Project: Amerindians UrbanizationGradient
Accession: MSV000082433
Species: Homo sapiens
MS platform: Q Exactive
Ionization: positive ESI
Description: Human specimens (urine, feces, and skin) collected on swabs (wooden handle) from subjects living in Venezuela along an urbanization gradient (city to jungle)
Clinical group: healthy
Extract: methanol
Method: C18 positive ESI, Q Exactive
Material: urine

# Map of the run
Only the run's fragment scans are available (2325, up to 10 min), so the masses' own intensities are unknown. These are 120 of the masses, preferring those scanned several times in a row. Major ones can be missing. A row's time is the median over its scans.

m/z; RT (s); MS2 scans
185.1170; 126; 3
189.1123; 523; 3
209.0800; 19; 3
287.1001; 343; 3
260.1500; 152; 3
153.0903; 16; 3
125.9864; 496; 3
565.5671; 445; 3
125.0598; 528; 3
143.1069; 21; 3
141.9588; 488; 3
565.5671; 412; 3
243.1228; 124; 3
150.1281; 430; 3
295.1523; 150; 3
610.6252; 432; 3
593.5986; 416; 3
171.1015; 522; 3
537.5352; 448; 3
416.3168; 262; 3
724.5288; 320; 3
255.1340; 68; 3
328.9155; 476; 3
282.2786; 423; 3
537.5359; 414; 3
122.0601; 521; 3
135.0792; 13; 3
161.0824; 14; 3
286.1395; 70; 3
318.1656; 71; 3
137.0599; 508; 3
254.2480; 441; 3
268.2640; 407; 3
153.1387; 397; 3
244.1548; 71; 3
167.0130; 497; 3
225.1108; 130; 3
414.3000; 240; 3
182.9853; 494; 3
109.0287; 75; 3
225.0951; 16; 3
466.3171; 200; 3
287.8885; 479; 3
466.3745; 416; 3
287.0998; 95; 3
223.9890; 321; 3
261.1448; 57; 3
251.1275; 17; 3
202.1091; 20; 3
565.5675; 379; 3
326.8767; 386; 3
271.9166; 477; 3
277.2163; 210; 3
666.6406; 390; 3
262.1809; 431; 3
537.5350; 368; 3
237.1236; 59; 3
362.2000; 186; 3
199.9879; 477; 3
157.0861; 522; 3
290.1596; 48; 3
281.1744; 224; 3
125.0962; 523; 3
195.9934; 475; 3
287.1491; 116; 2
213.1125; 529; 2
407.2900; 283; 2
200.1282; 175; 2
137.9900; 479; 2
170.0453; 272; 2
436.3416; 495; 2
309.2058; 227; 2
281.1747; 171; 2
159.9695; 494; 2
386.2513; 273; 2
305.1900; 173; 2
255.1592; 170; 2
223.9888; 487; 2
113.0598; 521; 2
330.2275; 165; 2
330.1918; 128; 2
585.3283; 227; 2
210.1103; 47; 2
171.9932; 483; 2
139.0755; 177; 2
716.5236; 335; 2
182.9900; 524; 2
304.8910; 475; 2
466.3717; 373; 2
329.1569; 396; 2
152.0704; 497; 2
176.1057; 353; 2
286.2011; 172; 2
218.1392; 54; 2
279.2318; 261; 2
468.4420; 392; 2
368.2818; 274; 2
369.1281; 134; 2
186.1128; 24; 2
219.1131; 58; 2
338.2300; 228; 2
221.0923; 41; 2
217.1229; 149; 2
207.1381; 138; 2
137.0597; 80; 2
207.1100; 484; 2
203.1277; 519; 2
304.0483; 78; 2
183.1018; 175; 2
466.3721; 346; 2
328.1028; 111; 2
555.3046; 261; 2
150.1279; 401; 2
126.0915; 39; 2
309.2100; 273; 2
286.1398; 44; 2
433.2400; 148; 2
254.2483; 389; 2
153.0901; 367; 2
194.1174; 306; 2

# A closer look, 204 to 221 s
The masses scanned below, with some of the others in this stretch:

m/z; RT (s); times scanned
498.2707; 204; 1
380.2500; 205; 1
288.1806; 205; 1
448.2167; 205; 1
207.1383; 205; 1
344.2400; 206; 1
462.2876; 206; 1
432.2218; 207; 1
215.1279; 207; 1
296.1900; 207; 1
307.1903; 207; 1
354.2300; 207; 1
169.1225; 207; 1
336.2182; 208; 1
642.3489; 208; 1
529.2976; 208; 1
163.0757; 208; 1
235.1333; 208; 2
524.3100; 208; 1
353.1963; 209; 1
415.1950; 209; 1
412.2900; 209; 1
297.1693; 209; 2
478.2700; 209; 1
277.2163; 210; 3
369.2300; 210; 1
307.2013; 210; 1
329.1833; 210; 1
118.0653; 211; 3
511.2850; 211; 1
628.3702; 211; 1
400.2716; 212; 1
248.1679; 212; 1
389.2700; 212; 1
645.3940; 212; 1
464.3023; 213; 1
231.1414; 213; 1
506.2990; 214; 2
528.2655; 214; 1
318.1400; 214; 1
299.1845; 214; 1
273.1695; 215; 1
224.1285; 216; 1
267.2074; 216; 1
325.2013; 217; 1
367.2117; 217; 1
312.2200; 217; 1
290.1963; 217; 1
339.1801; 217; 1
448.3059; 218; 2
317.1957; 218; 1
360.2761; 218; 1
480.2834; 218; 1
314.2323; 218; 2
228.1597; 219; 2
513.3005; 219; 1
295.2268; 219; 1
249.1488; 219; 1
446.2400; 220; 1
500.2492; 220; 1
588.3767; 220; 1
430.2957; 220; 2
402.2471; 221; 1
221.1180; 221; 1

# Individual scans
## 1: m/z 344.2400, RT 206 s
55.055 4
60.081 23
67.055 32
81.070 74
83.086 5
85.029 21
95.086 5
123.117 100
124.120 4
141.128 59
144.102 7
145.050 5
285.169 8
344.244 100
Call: Low-mass fragments fit 123.117 C9H15+, 85.029 C4H5O2+, 81.070 C6H9+, 67.055 C5H7+, 60.081 C3H10N+.

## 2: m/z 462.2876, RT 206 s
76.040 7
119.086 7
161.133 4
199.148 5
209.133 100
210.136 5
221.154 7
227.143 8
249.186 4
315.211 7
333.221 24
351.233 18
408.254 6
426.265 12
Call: Ion C26H40NO6+, likely [M+H]+ of C26H39NO6; structure open.
Candidates for C26H39NO6 [M+H]+, with the chance of each:
CC(CCC(=O)NCC(=O)O)C1CCC2C3C(O)CC4=CC(=O)CCC4(C)C3CC(O)C12C (in silico): 0.10
other: 0.90
Peaks:
76.040 = C2H6NO2+
119.086 = C9H11+
161.133 = C12H17+
199.148 = C15H19+
209.133 = C16H17+
221.154 = C14H21O2+
227.143 = C16H19O+
249.186 = C16H25O2+
315.211 = C24H27+
333.221 = C24H29O+
351.233 = C24H31O2+
408.254 = C26H34NO3+ (3 H2O lost)
426.265 = C26H36NO4+ (2 H2O lost)

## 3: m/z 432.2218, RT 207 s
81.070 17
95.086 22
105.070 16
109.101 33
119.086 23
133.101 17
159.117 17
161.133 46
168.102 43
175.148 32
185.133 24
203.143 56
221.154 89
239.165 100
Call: The ion is C20H34NO9+.
Peaks:
81.070 = C6H9+
95.086 = C7H11+
105.070 = C8H9+
109.101 = C8H13+
119.086 = C9H11+
133.101 = C10H13+
159.117 = C12H15+
161.133 = C12H17+
168.102 = C9H14NO2+
175.148 = C13H19+
185.133 = C14H17+
203.143 = C14H19O+
221.154 = C14H21O2+
239.165 = C14H23O3+

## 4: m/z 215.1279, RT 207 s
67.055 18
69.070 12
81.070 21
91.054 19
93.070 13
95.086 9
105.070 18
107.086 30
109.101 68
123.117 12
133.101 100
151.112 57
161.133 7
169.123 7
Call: Level 3: C11H18O4 | [M+H]+ | 2-Undecenedioic acid or isomer | O=C(O)C=CCCCCCCCC(=O)O Shorthand FA 11:2;O2.
Peaks:
81.070 = C6H9+
91.054 = C7H7+
93.070 = C7H9+
105.070 = C8H9+
107.086 = C8H11+
109.101 = C8H13+
123.117 = C9H15+ (C2H4O4 lost)
133.101 = C10H13+
151.112 = C10H15O+ (CH2O2 + H2O lost)

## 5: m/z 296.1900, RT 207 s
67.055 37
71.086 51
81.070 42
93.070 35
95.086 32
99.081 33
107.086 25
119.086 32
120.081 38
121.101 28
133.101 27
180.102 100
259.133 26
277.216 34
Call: Low-mass fragments fit 133.101 C10H13+, 121.101 C9H13+, 120.081 C8H10N+, 119.086 C9H11+, 107.086 C8H11+, 95.086 C7H11+, 93.070 C7H9+, 81.070 C6H9+, 71.086 C5H11+, 67.055 C5H7+.

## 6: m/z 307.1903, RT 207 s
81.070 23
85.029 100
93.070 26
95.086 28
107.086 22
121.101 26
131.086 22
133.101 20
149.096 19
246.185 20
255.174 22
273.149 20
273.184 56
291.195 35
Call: Best ion formula, uncertain: C18H27O4+.
Peaks:
81.070 = C6H9+
85.029 = C4H5O2+
93.070 = C7H9+
95.086 = C7H11+
107.086 = C8H11+
121.101 = C9H13+
131.086 = C10H11+
133.101 = C10H13+
149.096 = C10H13O+
273.149 = C17H21O3+

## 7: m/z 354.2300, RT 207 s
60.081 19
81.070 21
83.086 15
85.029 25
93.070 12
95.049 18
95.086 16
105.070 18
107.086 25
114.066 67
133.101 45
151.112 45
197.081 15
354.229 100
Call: Ion C19H32NO5+, likely [M+H]+ of C19H31NO5; structure open. Class: Fatty Acyls.
Candidates for C19H31NO5 [M+H]+, with the chance of each:
CCC=CCC1C(=O)CCC1CC(=O)OC(CC(=O)[O-])C[N+](C)(C)C (in silico): 0.18
other: 0.82
Peaks:
60.081 = C3H10N+
81.070 = C6H9+
83.086 = C6H11+
85.029 = C4H5O2+
93.070 = C7H9+
95.049 = C6H7O+
95.086 = C7H11+
105.070 = C8H9+
107.086 = C8H11+
133.101 = C10H13+
151.112 = C10H15O+
197.081 = C10H13O4+
354.229 = C19H32NO5+ (precursor)

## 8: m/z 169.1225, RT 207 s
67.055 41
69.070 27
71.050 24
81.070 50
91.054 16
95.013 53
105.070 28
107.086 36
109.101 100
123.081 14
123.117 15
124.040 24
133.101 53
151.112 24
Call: The ion is C10H17O2+.
Peaks:
67.055 = C5H7+
69.070 = C5H9+
71.050 = C4H7O+ (C6H10O lost)
81.070 = C6H9+ (C4H8O2 lost)
91.054 = C7H7+
105.070 = C8H9+
107.086 = C8H11+ (C2H6O2 lost)
109.101 = C8H13+ (C2H4O2 lost)
123.081 = C8H11O+ (C2H6O lost)
123.117 = C9H15+ (CH2O2 lost)
133.101 = C10H13+ (2 H2O lost)
151.112 = C10H15O+ (H2O lost)

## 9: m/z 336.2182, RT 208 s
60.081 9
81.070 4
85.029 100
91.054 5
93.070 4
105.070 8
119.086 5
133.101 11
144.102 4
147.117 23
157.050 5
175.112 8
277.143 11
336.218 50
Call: The ion is C19H30NO4+.
Peaks:
60.081 = C3H10N+
81.070 = C6H9+
85.029 = C4H5O2+
91.054 = C7H7+
105.070 = C8H9+
119.086 = C9H11+
133.101 = C10H13+
147.117 = C11H15+
157.050 = C7H9O4+
175.112 = C12H15O+
277.143 = C16H21O4+ (C3H9N lost)
336.218 = C19H30NO4+ (precursor)

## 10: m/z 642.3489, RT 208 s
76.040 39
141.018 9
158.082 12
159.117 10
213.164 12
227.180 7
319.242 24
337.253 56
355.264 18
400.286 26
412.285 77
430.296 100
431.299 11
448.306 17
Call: Tentatively CC(CCC(=O)NCC(=O)O)C1CCC2C3C(O)CC4CC(OC5OC(C(=O)O)C(O)C(O)C5O)CCC4(C)C3CC(O)C12C or a related isomer (C32H51NO12, [M+H]+).
Candidates for C32H51NO12 [M+H]+, with the chance of each:
CC(CCC(=O)NCC(=O)O)C1CCC2C3C(O)CC4CC(OC5OC(C(=O)O)C(O)C(O)C5O)CCC4(C)C3CC(O)C12C: 0.09
CC(CCC(=O)NCC(=O)O)C1CCC2C3CCC4CC(OC5OC(C(=O)O)C(O)C(O)C5O)CC(O)C4(C)C3CC(O)C12C: 0.04
CC(CCC(=O)NCC(=O)O)C1CCC2C3C(O)CC4CC(O)CCC4(C)C3CC(OC3OC(C(=O)O)C(O)C(O)C3O)C12C (in silico): 0.03
other: 0.84
Peaks:
76.040 = C2H6NO2+
141.018 = C6H5O4+
158.082 = C7H12NO3+
159.117 = C12H15+
213.164 = C16H21+
227.180 = C17H23+
319.242 = C24H31+
337.253 = C24H33O+
355.264 = C24H35O2+
400.286 = C25H38NO3+
412.285 = C26H38NO3+
430.296 = C26H40NO4+
448.306 = C26H42NO5+

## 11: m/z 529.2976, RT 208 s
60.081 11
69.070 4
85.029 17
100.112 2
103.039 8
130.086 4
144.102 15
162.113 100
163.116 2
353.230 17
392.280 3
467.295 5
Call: Low-mass fragments fit 103.039 C4H7O3+, 85.029 C4H5O2+, 60.081 C3H10N+.

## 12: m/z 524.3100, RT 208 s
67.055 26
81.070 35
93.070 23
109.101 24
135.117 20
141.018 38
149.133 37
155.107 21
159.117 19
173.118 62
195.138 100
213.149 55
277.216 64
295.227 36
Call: Ion C24H46NO11+, likely [M+NH4]+ of C24H42O11; structure open.
Peaks:
67.055 = C5H7+
81.070 = C6H9+
93.070 = C7H9+
109.101 = C8H13+
135.117 = C10H15+
141.018 = C6H5O4+
149.133 = C11H17+
155.107 = C9H15O2+
159.117 = C12H15+
173.118 = C9H17O3+
195.138 = C12H19O2+
213.149 = C12H21O3+
277.216 = C18H29O2+
295.227 = C18H31O3+

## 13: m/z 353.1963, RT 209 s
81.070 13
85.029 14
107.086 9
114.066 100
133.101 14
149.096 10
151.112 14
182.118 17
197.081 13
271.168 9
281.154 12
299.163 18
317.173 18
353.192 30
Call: Best ion formula, uncertain: C19H29O6+.

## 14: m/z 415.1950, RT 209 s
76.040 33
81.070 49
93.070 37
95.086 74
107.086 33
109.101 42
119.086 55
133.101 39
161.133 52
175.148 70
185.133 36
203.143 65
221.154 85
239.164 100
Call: The ion is C20H31O9+.
Peaks:
81.070 = C6H9+
93.070 = C7H9+
95.086 = C7H11+
107.086 = C8H11+
109.101 = C8H13+
119.086 = C9H11+
133.101 = C10H13+
161.133 = C12H17+
175.148 = C13H19+
185.133 = C14H17+
203.143 = C14H19O+
221.154 = C14H21O2+
239.164 = C14H23O3+

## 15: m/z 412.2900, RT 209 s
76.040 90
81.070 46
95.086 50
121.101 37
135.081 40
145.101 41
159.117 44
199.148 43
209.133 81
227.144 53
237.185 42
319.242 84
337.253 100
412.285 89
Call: Low-mass fragments fit 159.117 C12H15+, 145.101 C11H13+, 121.101 C9H13+, 95.086 C7H11+, 81.070 C6H9+, 76.040 C2H6NO2+.

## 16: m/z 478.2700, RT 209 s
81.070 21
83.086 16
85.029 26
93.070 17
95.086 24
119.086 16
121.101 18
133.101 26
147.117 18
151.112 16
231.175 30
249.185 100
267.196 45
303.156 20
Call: Low-mass fragments fit 147.117 C11H15+, 133.101 C10H13+, 121.101 C9H13+, 119.086 C9H11+, 95.086 C7H11+, 93.070 C7H9+, 85.029 C4H5O2+, 83.086 C6H11+, 81.070 C6H9+. Tentative formulas, best first: C28H36N3O4+, score 0.17.

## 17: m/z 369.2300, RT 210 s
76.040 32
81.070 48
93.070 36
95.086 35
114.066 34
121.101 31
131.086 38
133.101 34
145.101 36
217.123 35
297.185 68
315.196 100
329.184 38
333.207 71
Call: Low-mass fragments fit 145.101 C11H13+, 133.101 C10H13+, 131.086 C10H11+, 121.101 C9H13+, 95.086 C7H11+, 93.070 C7H9+, 81.070 C6H9+, 76.040 C2H6NO2+. Tentative formulas, best first: C21H29N4O2+, score 0.37.

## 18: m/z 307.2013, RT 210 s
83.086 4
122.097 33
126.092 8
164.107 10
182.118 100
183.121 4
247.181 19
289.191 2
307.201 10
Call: Best ion formula, uncertain: C17H27N2O3+.
Peaks:
83.086 = C6H11+
122.097 = C8H12N+
126.092 = C7H12NO+
164.107 = C10H14NO+
182.118 = C10H16NO2+
247.181 = C15H23N2O+ (C2H4O2 lost)
307.201 = C17H27N2O3+ (precursor)

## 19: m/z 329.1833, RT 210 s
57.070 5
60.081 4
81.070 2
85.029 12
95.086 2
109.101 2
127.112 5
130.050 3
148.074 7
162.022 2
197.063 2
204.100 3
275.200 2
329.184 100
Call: Low-mass fragments fit 130.050 C5H8NO3+, 109.101 C8H13+, 95.086 C7H11+, 85.029 C4H5O2+, 81.070 C6H9+, 60.081 C3H10N+, 57.070 C4H9+.

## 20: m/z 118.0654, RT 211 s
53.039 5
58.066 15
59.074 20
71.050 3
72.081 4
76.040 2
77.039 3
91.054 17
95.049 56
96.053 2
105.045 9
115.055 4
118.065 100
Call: The ion is C8H8N+.

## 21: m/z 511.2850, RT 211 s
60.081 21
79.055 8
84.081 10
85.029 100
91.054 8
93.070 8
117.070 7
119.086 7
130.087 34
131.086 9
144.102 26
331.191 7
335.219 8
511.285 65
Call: Low-mass fragments fit 144.102 C7H14NO2+, 131.086 C10H11+, 119.086 C9H11+, 117.070 C9H9+, 93.070 C7H9+, 91.054 C7H7+, 85.029 C4H5O2+, 84.081 C5H10N+, 79.055 C6H7+, 60.081 C3H10N+. Tentative formulas, best first: C22H43N2O11+, score 0.16.

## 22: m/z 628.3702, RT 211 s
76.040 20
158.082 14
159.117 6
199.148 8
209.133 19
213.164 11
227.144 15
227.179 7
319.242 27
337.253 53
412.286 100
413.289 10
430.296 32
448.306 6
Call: Ion C32H54NO11+, likely [M+H]+ of C32H53NO11; structure open.
Candidates for C32H53NO11 [M+H]+, with the chance of each:
CC(CCC(=O)NCC(=O)O)C1CCC2C3C(O)CC4CC(OC5OC(CO)C(O)C(O)C5O)CCC4(C)C3CC(O)C12C (in silico): 0.08
CC(CCC(=O)NCC(=O)O)C1CCC2C3C(O)CC4CC(O)CCC4(C)C3CC(OC3OC(CO)C(O)C(O)C3O)C12C (in silico): 0.03
other: 0.89
Peaks:
76.040 = C2H6NO2+
158.082 = C7H12NO3+
159.117 = C12H15+
199.148 = C15H19+
209.133 = C16H17+
213.164 = C16H21+
227.144 = C16H19O+
227.179 = C17H23+
319.242 = C24H31+
337.253 = C24H33O+
430.296 = C26H40NO4+
448.306 = C26H42NO5+

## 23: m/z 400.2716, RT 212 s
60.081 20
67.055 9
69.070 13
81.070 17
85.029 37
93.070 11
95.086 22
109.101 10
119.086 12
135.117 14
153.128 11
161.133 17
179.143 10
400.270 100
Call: acylcarnitine; CAR 14:2;O2; C21H37NO6; [M+H]+.
Peaks:
60.081 = C3H10N+
67.055 = C5H7+
69.070 = C5H9+
81.070 = C6H9+
85.029 = C4H5O2+
93.070 = C7H9+
95.086 = C7H11+
109.101 = C8H13+
119.086 = C9H11+
135.117 = C10H15+
153.128 = C10H17O+
161.133 = C12H17+
179.143 = C12H19O+
400.270 = C21H38NO6+ (precursor)

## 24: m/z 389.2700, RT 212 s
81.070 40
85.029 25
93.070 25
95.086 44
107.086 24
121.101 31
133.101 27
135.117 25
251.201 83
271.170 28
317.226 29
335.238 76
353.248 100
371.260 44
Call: [M+H-H2O]+ of C24H38O5; best candidate, uncertain: 7-Ketodeoxycholic acid, CC(CCC(=O)O)C1CCC2C3C(=O)CC4CC(O)CCC4(C)C3CC(O)C12C.
Candidates, with the chance of each:
7-Ketodeoxycholic acid, CC(CCC(=O)O)C1CCC2C3C(=O)CC4CC(O)CCC4(C)C3CC(O)C12C as [M+H-H2O]+: 0.69
9(11),(5beta)-Cholenic acid-3alpha-ol-12-one, CC(CCC(=O)O)C1CCC2C3CCC4CC(O)CCC4(C)C3=CC(=O)C12C as [M+H]+: 0.04
other: 0.27
Peaks:
81.070 = C6H9+
85.029 = C4H5O2+
93.070 = C7H9+
95.086 = C7H11+
107.086 = C8H11+
121.101 = C9H13+
133.101 = C10H13+
135.117 = C10H15+
251.201 = C16H27O2+
271.170 = C18H23O2+
317.226 = C24H29+
335.238 = C24H31O+ (3 H2O lost)
353.248 = C24H33O2+ (2 H2O lost)
371.260 = C24H35O3+ (H2O lost)

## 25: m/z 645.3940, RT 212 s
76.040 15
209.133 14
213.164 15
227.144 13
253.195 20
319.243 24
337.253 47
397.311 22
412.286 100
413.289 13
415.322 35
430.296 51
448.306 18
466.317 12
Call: Ion C32H57N2O11+, likely [M+NH4]+ of C32H53NO11; structure open. A better scan would help confirm this.
Peaks:
76.040 = C2H6NO2+
209.133 = C16H17+
213.164 = C16H21+
227.144 = C16H19O+
253.195 = C19H25+
319.243 = C24H31+
337.253 = C24H33O+
415.322 = C27H43O3+
448.306 = C26H42NO5+
466.317 = C26H44NO6+

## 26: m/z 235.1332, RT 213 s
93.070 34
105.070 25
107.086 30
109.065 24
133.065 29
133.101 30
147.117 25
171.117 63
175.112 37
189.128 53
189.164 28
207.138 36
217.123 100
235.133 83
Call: Level 3: related to the [M+H]+ ion of Terrecyclic Acid, C=C1C(=O)CC2C3CCC(C(=O)O)C12CC3(C)C, with -CH2 (-14.0157 Da). (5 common, 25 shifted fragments) Ion C14H19O3+, neutral C14H18O3. The scaffold is a hypothesis.
Peaks:
93.070 = C7H9+
105.070 = C8H9+
107.086 = C8H11+
109.065 = C7H9O+
133.065 = C9H9O+
133.101 = C10H13+
147.117 = C11H15+ (C3H4O3 lost)
171.117 = C13H15+ (CH2O2 + H2O lost)
175.112 = C12H15O+ (C2H4O2 lost)
189.128 = C13H17O+ (CH2O2 lost)
207.138 = C13H19O2+ (CO lost)
217.123 = C14H17O2+ (H2O lost)
235.133 = C14H19O3+ (precursor)

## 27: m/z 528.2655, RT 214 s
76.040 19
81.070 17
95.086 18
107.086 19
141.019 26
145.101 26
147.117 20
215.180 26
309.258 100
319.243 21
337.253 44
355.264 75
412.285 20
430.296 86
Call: Ion C26H42NO8S+, likely [M+H]+ of C26H41NO8S; structure open.
Candidates for C26H41NO8S [M+H]+, with the chance of each:
CC(CCC(=O)NCC(=O)O)C1CCC2C3CCC4CC(OS(=O)(=O)O)CCC4(C)C3CC(=O)C12C (in silico): 0.12
other: 0.88
Peaks:
76.040 = C2H6NO2+
81.070 = C6H9+
95.086 = C7H11+
107.086 = C8H11+
141.019 = C6H5O4+
145.101 = C11H13+
147.117 = C11H15+
215.180 = C16H23+
309.258 = C23H33+
319.243 = C24H31+
337.253 = C24H33O+
355.264 = C24H35O2+
430.296 = C26H40NO4+ (H2O4S lost)

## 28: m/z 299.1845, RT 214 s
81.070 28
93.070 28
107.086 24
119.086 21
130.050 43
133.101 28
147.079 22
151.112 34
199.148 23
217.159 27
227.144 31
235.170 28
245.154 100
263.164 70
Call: The ion is C16H27O5+.
Peaks:
81.070 = C6H9+
93.070 = C7H9+
107.086 = C8H11+
119.086 = C9H11+
133.101 = C10H13+
151.112 = C10H15O+
199.148 = C15H19+
217.159 = C15H21O+
227.144 = C16H19O+
235.170 = C15H23O2+ (CH2O2 + H2O lost)
245.154 = C16H21O2+ (3 H2O lost)
263.164 = C16H23O3+ (2 H2O lost)

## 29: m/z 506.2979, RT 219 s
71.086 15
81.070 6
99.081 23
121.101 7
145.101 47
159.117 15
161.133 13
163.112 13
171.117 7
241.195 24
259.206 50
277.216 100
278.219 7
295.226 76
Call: Best ion formula, uncertain: C24H44NO10+. A better scan would help confirm this.
Peaks:
71.086 = C5H11+
81.070 = C6H9+
99.081 = C6H11O+
121.101 = C9H13+
145.101 = C11H13+
159.117 = C12H15+
161.133 = C12H17+
163.112 = C11H15O+
171.117 = C13H15+
241.195 = C18H25+
259.206 = C18H27O+
277.216 = C18H29O2+
295.226 = C18H31O3+

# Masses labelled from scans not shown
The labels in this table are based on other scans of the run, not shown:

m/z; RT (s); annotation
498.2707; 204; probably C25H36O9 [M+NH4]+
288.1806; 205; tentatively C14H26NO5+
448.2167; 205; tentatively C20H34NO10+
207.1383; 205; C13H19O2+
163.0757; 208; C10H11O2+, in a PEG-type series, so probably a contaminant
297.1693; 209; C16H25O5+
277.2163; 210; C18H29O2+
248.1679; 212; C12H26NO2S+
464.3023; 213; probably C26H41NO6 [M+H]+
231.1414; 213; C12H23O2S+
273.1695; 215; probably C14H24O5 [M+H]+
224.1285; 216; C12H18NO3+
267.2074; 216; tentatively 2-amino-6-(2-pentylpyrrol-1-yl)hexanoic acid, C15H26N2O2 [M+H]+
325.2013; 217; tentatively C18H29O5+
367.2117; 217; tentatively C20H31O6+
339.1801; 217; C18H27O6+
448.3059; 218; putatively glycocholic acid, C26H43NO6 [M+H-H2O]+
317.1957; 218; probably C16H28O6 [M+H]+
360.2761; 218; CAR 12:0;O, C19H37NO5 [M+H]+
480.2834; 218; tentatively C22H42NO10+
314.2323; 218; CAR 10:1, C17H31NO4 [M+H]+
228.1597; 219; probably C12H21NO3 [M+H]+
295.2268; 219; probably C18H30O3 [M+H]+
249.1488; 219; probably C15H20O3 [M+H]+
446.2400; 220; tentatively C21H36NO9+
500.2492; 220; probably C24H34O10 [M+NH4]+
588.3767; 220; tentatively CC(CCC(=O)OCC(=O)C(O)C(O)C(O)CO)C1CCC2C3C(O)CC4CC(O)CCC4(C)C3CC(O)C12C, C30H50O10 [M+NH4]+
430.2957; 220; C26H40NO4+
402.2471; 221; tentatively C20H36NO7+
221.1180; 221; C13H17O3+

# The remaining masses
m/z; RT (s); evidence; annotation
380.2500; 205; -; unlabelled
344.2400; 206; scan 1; unlabelled
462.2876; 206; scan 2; probably C26H39NO6 [M+H]+
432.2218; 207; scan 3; C20H34NO9+
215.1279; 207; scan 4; tentatively 2-Undecenedioic acid or an isomer, C11H18O4 [M+H]+
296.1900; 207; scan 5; unlabelled
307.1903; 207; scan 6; tentatively C18H27O4+
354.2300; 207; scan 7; probably C19H31NO5 [M+H]+
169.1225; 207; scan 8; C10H17O2+
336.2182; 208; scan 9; C19H30NO4+
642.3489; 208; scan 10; tentatively CC(CCC(=O)NCC(=O)O)C1CCC2C3C(O)CC4CC(OC5OC(C(=O)O)C(O)C(O)C5O)CCC4(C)C3CC(O)C12C or an isomer, C32H51NO12 [M+H]+
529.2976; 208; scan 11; unlabelled
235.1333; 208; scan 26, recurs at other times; probably C14H18O3 [M+H]+ (perhaps background, or a peak's tail)
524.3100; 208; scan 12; probably C24H42O11 [M+NH4]+
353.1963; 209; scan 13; tentatively C19H29O6+
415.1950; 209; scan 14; C20H31O9+
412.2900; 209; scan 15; unlabelled
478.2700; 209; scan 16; unlabelled
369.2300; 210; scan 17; unlabelled
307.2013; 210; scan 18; tentatively C17H27N2O3+
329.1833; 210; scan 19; unlabelled
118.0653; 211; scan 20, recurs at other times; probably C8H8N+ (perhaps background, or a peak's tail)
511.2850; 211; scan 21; unlabelled
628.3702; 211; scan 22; probably C32H53NO11 [M+H]+
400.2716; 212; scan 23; CAR 14:2;O2, C21H37NO6 [M+H]+
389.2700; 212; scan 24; tentatively 7-Ketodeoxycholic acid, C24H38O5 [M+H-H2O]+
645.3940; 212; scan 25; probably C32H53NO11 [M+NH4]+
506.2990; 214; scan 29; tentatively C24H44NO10+
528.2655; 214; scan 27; probably C26H41NO8S [M+H]+
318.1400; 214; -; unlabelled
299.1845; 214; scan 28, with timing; probably [M+H-H2O]+ of the molecule that gives 317.1957 (C16H28O6)
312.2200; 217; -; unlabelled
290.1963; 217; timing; probably [M+NH4]+ of the molecule that gives 273.1695 (C14H24O5)
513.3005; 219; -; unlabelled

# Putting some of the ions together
- At 215 s, 2 masses probably come from one molecule, C14H24O5: 273.1695 [M+H]+ and 290.1963 [M+NH4]+.
- At 218 s, 2 masses probably come from one molecule, C16H28O6: 317.1957 [M+H]+ and 299.1845 [M+H-H2O]+.